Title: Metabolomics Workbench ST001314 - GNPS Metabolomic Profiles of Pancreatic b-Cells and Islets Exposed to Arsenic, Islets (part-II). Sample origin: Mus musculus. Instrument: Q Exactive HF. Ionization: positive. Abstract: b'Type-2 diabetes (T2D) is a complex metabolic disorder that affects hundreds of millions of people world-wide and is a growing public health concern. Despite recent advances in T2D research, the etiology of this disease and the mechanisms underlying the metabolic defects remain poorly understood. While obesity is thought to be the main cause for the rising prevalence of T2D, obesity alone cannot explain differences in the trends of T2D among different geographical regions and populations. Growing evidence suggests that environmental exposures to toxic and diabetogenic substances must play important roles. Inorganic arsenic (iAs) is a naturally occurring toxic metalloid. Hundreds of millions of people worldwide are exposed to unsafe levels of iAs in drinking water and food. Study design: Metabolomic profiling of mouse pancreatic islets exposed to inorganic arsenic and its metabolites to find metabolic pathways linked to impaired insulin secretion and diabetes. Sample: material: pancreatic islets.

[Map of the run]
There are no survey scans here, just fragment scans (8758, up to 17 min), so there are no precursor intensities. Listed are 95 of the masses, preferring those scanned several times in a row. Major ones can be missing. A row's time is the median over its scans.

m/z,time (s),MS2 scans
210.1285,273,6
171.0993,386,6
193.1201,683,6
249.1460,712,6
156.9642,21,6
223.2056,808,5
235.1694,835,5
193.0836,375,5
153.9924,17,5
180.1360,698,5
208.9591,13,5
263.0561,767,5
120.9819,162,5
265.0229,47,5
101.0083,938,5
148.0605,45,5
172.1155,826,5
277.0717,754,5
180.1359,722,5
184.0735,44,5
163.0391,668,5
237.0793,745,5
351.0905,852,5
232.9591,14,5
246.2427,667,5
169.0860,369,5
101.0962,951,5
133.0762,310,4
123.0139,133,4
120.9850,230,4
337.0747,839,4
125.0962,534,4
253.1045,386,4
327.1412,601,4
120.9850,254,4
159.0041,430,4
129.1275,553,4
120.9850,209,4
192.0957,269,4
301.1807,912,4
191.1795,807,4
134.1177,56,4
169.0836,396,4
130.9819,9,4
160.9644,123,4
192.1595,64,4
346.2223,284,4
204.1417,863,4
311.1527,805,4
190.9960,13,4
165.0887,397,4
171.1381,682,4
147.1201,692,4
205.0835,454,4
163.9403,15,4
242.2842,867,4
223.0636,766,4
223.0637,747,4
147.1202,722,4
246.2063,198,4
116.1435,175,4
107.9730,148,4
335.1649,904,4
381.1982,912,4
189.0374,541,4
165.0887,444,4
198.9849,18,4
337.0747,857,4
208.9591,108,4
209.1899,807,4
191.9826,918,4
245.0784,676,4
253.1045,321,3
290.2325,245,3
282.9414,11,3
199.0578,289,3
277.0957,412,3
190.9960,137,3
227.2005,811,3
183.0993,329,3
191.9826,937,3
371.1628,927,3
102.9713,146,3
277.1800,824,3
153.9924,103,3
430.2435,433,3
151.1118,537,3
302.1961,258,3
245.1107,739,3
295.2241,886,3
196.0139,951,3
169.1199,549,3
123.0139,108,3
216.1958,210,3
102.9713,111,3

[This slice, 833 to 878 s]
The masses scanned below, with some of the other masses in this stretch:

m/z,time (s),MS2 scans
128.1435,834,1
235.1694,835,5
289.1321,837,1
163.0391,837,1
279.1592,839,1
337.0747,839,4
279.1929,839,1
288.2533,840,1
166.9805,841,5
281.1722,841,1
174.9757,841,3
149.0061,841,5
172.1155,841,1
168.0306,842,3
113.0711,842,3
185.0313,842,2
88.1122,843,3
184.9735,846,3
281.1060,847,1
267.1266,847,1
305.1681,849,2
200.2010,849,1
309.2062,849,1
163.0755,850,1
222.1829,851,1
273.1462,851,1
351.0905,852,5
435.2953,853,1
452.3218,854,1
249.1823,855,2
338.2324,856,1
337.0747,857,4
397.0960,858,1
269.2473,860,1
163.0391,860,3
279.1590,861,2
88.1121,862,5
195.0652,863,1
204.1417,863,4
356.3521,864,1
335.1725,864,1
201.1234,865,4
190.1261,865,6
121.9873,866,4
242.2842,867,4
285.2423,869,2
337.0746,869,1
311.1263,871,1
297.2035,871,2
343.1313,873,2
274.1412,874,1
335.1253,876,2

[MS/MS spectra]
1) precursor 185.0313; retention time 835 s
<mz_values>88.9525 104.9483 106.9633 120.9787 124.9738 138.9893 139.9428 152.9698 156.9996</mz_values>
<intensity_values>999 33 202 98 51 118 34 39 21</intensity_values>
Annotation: Reads as inorganic or metal-containing ion. Confidence 0.80.

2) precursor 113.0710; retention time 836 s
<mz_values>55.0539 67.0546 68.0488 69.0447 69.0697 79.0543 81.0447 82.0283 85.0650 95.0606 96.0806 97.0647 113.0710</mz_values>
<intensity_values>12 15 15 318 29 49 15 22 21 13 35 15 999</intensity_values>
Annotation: Tentatively OCCn1ccnc1 (C5H8N2O, [M+H]+). Confidence 0.58.
Chance of each structure for C5H8N2O [M+H]+: OCCn1ccnc1, p=0.58; none of these, p=0.42
Assigned peaks: m/z 68.0488 C4H6N+ (loss of CH3NO); m/z 69.0447 C3H5N2+ (loss of C2H4O); m/z 81.0447 C4H5N2+ (loss of CH4O); m/z 82.0283 C4H4NO+ (loss of CH5N); m/z 113.0710 C5H9N2O+ (precursor)

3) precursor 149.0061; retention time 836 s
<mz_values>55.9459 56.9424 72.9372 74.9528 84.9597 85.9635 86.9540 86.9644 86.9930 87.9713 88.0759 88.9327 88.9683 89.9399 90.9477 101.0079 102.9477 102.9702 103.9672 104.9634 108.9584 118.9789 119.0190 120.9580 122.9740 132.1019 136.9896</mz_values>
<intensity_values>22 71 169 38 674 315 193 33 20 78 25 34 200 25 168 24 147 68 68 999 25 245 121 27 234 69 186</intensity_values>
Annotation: Reads as inorganic or metal-containing ion. Confidence 0.80.

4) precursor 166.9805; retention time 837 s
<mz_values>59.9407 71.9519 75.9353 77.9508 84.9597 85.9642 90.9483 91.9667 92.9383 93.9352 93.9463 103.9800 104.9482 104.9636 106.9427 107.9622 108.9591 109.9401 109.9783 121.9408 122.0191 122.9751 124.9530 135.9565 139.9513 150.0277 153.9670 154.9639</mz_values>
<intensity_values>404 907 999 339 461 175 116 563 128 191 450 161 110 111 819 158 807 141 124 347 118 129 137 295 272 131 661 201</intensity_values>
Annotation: Reads as inorganic or metal-containing ion. Confidence 0.80.

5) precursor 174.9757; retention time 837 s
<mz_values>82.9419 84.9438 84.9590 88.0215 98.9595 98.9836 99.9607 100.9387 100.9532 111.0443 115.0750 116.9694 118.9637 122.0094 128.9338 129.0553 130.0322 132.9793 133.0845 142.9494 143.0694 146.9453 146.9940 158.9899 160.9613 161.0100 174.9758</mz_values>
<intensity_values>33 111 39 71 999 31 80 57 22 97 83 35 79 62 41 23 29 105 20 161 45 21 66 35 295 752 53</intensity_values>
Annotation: Reads as inorganic or metal-containing ion. Confidence 0.80.

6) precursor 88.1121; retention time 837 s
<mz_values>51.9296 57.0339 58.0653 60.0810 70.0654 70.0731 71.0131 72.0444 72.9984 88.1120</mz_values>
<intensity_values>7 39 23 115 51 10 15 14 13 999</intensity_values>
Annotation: Ion C5H14N+, likely [M+H]+ of C5H13N; structure open. Confidence 0.89.
Chance of each structure for C5H13N [M+H]+: N-ethylpropan-1-amine, CCCNCC, p=0.19; N,N-Diethylmethylamine, CCN(C)CC, p=0.10; N-ethylpropan-2-amine, CCNC(C)C, p=0.04; Isoamylamine, CC(C)CCN, p=0.04; Pentylamine, CCCCCN, p=0.04; none of these, p=0.59
Assigned peaks: m/z 58.0653 C3H8N+ (loss of C2H6); m/z 60.0810 C3H10N+ (loss of C2H4); m/z 88.1120 C5H14N+ (precursor)

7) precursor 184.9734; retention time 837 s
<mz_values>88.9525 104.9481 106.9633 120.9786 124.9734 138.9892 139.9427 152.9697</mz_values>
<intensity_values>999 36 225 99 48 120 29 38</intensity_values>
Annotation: Reads as inorganic or metal-containing ion. Confidence 0.80.

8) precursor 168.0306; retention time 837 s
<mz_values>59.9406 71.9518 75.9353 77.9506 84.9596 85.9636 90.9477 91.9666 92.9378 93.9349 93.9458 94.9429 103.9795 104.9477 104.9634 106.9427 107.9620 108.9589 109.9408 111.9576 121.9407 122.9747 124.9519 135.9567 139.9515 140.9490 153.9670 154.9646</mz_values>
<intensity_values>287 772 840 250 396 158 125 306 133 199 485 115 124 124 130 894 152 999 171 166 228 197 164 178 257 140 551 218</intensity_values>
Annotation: Reads as inorganic or metal-containing ion. Confidence 0.80.

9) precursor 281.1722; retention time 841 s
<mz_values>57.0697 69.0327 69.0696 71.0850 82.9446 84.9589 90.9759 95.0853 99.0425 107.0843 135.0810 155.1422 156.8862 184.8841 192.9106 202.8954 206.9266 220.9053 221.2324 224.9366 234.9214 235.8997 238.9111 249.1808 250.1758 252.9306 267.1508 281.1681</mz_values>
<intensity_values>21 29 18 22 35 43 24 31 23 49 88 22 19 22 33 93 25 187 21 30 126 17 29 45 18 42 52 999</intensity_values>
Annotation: Not annotated.

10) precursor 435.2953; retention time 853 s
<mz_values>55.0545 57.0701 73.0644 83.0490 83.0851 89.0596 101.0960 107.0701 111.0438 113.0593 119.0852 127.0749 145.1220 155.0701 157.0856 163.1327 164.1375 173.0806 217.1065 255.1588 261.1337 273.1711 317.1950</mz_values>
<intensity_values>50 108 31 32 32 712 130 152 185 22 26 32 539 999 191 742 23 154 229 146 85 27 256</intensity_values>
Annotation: [M+H]+, C22H42O8, CCCCOCCOCCOC(=O)CCCCC(=O)OCCOCCOCCCC, Bis[2-(2-butoxyethoxy)ethyl] hexandioate [level 2].
Assigned peaks: m/z 55.0545 C4H7+; m/z 57.0701 C4H9+ (piece *CCCC); m/z 73.0644 C4H9O+ (piece *OCCCC); m/z 83.0490 C5H7O+; m/z 83.0851 C6H11+; m/z 89.0596 C4H9O2+; m/z 101.0960 C6H13O+ (piece *CCOCCCC); m/z 107.0701 C4H11O3+; m/z 111.0438 C6H7O2+; m/z 113.0593 C6H9O2+; m/z 127.0749 C7H11O2+; m/z 145.1220 C8H17O2+ (piece *CCOCCOCCCC); m/z 155.0701 C8H11O3+; m/z 157.0856 C8H13O3+; m/z 163.1327 C8H19O3+ (piece *OCCOCCOCCCC); m/z 173.0806 C8H13O4+; m/z 217.1065 C10H17O5+; m/z 261.1337 C12H21O6+; m/z 317.1950 C16H29O6+ (piece *CCOC(=O)CCCCC(=O)OCCOCCOCCCC)

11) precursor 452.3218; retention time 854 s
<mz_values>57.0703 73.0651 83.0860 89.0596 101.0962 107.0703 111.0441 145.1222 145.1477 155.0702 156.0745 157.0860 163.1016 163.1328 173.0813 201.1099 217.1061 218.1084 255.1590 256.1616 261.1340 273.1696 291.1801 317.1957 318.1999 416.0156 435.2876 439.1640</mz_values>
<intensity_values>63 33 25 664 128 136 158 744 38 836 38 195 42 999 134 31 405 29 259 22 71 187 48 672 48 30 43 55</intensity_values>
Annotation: Appears at about the same time as scan 10, and the two masses fit one molecule, C22H42O8, as [M+H]+ there and [M+NH4]+ here. [M+NH4]+ of C22H42O8, probably Bis[2-(2-butoxyethoxy)ethyl] hexandioate, CCCCOCCOCCOC(=O)CCCCC(=O)OCCOCCOCCCC. Confidence 0.71.
Chance of each structure for C22H42O8 [M+NH4]+: Bis[2-(2-butoxyethoxy)ethyl] hexandioate, CCCCOCCOCCOC(=O)CCCCC(=O)OCCOCCOCCCC, p=0.71; bis[2-[2-(2-methylpropoxy)ethoxy]ethyl] hexanedioate, CC(C)COCCOCCOC(=O)CCCCC(=O)OCCOCCOCC(C)C, p=0.07; bis[2-(2-butoxyethoxy)ethyl] 3-methylpentanedioate, CCCCOCCOCCOC(=O)CC(C)CC(=O)OCCOCCOCCCC, p=0.03; none of these, p=0.19
Assigned peaks: m/z 57.0703 C4H9+ (piece *CCCC); m/z 89.0596 C4H9O2+; m/z 101.0962 C6H13O+ (piece *CCOCCCC); m/z 107.0703 C4H11O3+; m/z 111.0441 C6H7O2+; m/z 145.1222 C8H17O2+ (piece *CCOCCOCCCC); m/z 155.0702 C8H11O3+; m/z 157.0860 C8H13O3+; m/z 163.1328 C8H19O3+ (piece *OCCOCCOCCCC); m/z 173.0813 C8H13O4+; m/z 217.1061 C10H17O5+; m/z 291.1801 C14H27O6+ (piece *OC(=O)CCCCC(=O)OCCOCCOCCCC)

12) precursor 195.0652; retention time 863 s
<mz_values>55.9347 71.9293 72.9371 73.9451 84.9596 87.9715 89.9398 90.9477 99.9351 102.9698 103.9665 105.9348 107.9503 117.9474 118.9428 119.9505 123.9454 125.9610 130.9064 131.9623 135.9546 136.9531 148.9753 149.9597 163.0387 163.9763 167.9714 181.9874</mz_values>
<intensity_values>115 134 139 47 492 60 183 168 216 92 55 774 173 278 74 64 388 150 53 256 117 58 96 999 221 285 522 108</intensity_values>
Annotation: Reads as calcium adduct ion (CaC5H14N3ONa+). Confidence 0.53.

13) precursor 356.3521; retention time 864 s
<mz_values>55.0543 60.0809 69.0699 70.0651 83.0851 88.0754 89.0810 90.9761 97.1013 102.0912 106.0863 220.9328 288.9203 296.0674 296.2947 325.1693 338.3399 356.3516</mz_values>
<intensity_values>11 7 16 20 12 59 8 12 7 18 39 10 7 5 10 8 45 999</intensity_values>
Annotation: [M+H]+ of C22H45NO2; a weak lead is n-oleyldiethanolamine, CCCCCCCCC=CCCCCCCCCN(CCO)CCO or something close to it. Confidence 0.70.
Assigned peaks: m/z 55.0543 C4H7+; m/z 60.0809 C3H10N+; m/z 69.0699 C5H9+; m/z 70.0651 C4H8N+; m/z 83.0851 C6H11+; m/z 88.0754 C4H10NO+; m/z 97.1013 C7H13+; m/z 102.0912 C5H12NO+; m/z 106.0863 C4H12NO2+; m/z 296.2947 C19H38NO+ (loss of C3H8O); m/z 356.3516 C22H46NO2+ (precursor)

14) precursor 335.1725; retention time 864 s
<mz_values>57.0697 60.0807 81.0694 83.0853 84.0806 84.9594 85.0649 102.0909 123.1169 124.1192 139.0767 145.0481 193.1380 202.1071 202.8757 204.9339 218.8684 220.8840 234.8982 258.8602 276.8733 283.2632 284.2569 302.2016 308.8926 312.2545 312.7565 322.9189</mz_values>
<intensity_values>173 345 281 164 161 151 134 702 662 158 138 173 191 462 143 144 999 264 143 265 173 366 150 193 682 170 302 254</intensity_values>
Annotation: Not annotated.

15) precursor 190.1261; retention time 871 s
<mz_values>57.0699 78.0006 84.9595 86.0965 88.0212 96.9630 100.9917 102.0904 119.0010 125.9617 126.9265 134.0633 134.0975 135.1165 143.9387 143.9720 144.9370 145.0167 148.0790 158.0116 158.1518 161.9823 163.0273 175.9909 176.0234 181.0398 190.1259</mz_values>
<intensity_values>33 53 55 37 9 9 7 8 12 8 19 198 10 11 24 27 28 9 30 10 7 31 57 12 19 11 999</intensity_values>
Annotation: Best ion formula, uncertain: C9H20NOS+. Confidence 0.82.
Assigned peaks: m/z 57.0699 C4H9+; m/z 78.0006 CH4NOS+; m/z 86.0965 C5H12N+; m/z 88.0212 C3H6NS+; m/z 134.0633 C5H12NOS+ (loss of C4H8); m/z 148.0790 C6H14NOS+ (loss of C3H6); m/z 190.1259 C9H20NOS+ (precursor)

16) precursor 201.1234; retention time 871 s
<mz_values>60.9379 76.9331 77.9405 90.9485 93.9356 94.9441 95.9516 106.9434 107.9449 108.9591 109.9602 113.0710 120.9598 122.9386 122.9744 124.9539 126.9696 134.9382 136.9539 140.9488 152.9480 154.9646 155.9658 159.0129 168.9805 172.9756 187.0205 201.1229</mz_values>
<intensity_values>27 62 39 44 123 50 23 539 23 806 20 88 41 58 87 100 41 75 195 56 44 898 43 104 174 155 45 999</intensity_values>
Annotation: Reads as inorganic or metal-containing ion. Confidence 0.80.

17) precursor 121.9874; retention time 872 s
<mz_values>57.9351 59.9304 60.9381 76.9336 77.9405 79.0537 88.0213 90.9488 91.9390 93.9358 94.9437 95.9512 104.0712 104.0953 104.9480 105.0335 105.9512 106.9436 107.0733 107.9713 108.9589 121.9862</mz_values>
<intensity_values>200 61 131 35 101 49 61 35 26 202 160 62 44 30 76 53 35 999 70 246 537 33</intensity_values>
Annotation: Reads as inorganic or metal-containing ion. Confidence 0.80.

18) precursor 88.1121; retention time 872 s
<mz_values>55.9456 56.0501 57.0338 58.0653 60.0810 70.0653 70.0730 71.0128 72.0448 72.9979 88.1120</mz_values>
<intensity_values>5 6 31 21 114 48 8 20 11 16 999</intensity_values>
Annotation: Ion C5H14N+, likely [M+H]+ of C5H13N; structure open. Confidence 0.89. Class: Organonitrogen compounds.
Chance of each structure for C5H13N [M+H]+: N-ethylpropan-1-amine, CCCNCC, p=0.19; N,N-Diethylmethylamine, CCN(C)CC, p=0.10; N-ethylpropan-2-amine, CCNC(C)C, p=0.04; Isoamylamine, CC(C)CCN, p=0.04; Pentylamine, CCCCCN, p=0.04; none of these, p=0.59
Assigned peaks: m/z 58.0653 C3H8N+ (loss of C2H6); m/z 60.0810 C3H10N+ (loss of C2H4); m/z 88.1120 C5H14N+ (precursor)

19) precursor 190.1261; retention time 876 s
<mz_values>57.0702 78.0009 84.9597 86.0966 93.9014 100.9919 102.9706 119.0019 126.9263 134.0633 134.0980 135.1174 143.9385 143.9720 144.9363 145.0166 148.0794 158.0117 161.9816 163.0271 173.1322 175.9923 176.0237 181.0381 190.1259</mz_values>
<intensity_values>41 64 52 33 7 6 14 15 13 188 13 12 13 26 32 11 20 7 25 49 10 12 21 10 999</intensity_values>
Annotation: Best ion formula, uncertain: C9H20NOS+. Confidence 0.82.
Assigned peaks: m/z 57.0702 C4H9+; m/z 78.0009 CH4NOS+; m/z 86.0966 C5H12N+; m/z 134.0633 C5H12NOS+ (loss of C4H8); m/z 148.0794 C6H14NOS+ (loss of C3H6); m/z 190.1259 C9H20NOS+ (precursor)

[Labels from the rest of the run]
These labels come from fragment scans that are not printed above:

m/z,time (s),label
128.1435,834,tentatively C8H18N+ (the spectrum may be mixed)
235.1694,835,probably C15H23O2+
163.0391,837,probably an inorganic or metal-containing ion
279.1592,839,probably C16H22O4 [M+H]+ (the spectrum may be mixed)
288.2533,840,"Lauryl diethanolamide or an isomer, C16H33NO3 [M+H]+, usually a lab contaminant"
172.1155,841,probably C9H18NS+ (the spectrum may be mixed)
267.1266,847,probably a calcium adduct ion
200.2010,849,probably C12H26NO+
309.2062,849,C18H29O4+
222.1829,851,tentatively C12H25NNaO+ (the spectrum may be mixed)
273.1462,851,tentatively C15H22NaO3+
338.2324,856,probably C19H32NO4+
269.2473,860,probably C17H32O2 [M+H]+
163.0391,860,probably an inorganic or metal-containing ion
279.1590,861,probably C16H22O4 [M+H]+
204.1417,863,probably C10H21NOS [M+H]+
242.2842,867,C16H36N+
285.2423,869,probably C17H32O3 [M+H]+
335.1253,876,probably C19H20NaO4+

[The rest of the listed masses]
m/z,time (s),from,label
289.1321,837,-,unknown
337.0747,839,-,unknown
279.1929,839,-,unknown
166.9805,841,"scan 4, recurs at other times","probably an inorganic or metal-containing ion (perhaps background, or a peak's tail)"
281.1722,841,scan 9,unknown
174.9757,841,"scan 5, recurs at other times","probably an inorganic or metal-containing ion (perhaps background, or a peak's tail)"
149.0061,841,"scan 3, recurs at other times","probably an inorganic or metal-containing ion (perhaps background, or a peak's tail)"
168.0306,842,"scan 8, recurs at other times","probably an inorganic or metal-containing ion (perhaps background, or a peak's tail)"
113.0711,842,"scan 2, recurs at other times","tentatively OCCn1ccnc1, C5H8N2O [M+H]+ (perhaps background, or a peak's tail)"
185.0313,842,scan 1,probably an inorganic or metal-containing ion
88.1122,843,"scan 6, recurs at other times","probably C5H13N [M+H]+ (perhaps background, or a peak's tail)"
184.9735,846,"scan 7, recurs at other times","probably an inorganic or metal-containing ion (perhaps background, or a peak's tail)"
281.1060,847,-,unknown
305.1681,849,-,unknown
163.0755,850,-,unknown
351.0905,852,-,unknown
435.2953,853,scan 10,"putatively Bis[2-(2-butoxyethoxy)ethyl] hexandioate, C22H42O8 [M+H]+, usually a lab contaminant"
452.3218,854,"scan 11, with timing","probably [M+NH4]+ of the molecule that gives 435.2953 (putatively Bis[2-(2-butoxyethoxy)ethyl] hexandioate), usually a lab contaminant"
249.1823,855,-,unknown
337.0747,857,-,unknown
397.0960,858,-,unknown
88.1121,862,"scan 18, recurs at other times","probably C5H13N [M+H]+ (perhaps background, or a peak's tail)"
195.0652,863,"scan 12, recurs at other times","probably a calcium adduct ion (perhaps background, or a peak's tail)"
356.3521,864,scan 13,"tentatively n-oleyldiethanolamine or an isomer, C22H45NO2 [M+H]+, usually a lab contaminant"
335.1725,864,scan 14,unknown
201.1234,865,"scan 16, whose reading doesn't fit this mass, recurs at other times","unknown (perhaps background, or a peak's tail)"
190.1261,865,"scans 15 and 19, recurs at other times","tentatively C9H20NOS+ (perhaps background, or a peak's tail)"
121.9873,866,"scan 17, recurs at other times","probably an inorganic or metal-containing ion (perhaps background, or a peak's tail)"
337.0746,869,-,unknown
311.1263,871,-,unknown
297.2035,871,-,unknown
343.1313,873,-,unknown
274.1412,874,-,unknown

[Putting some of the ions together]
- At 853 s, 2 masses probably come from one molecule, putatively Bis[2-(2-butoxyethoxy)ethyl] hexandioate (C22H42O8), usually a lab contaminant: 435.2953 [M+H]+ and 452.3218 [M+NH4]+.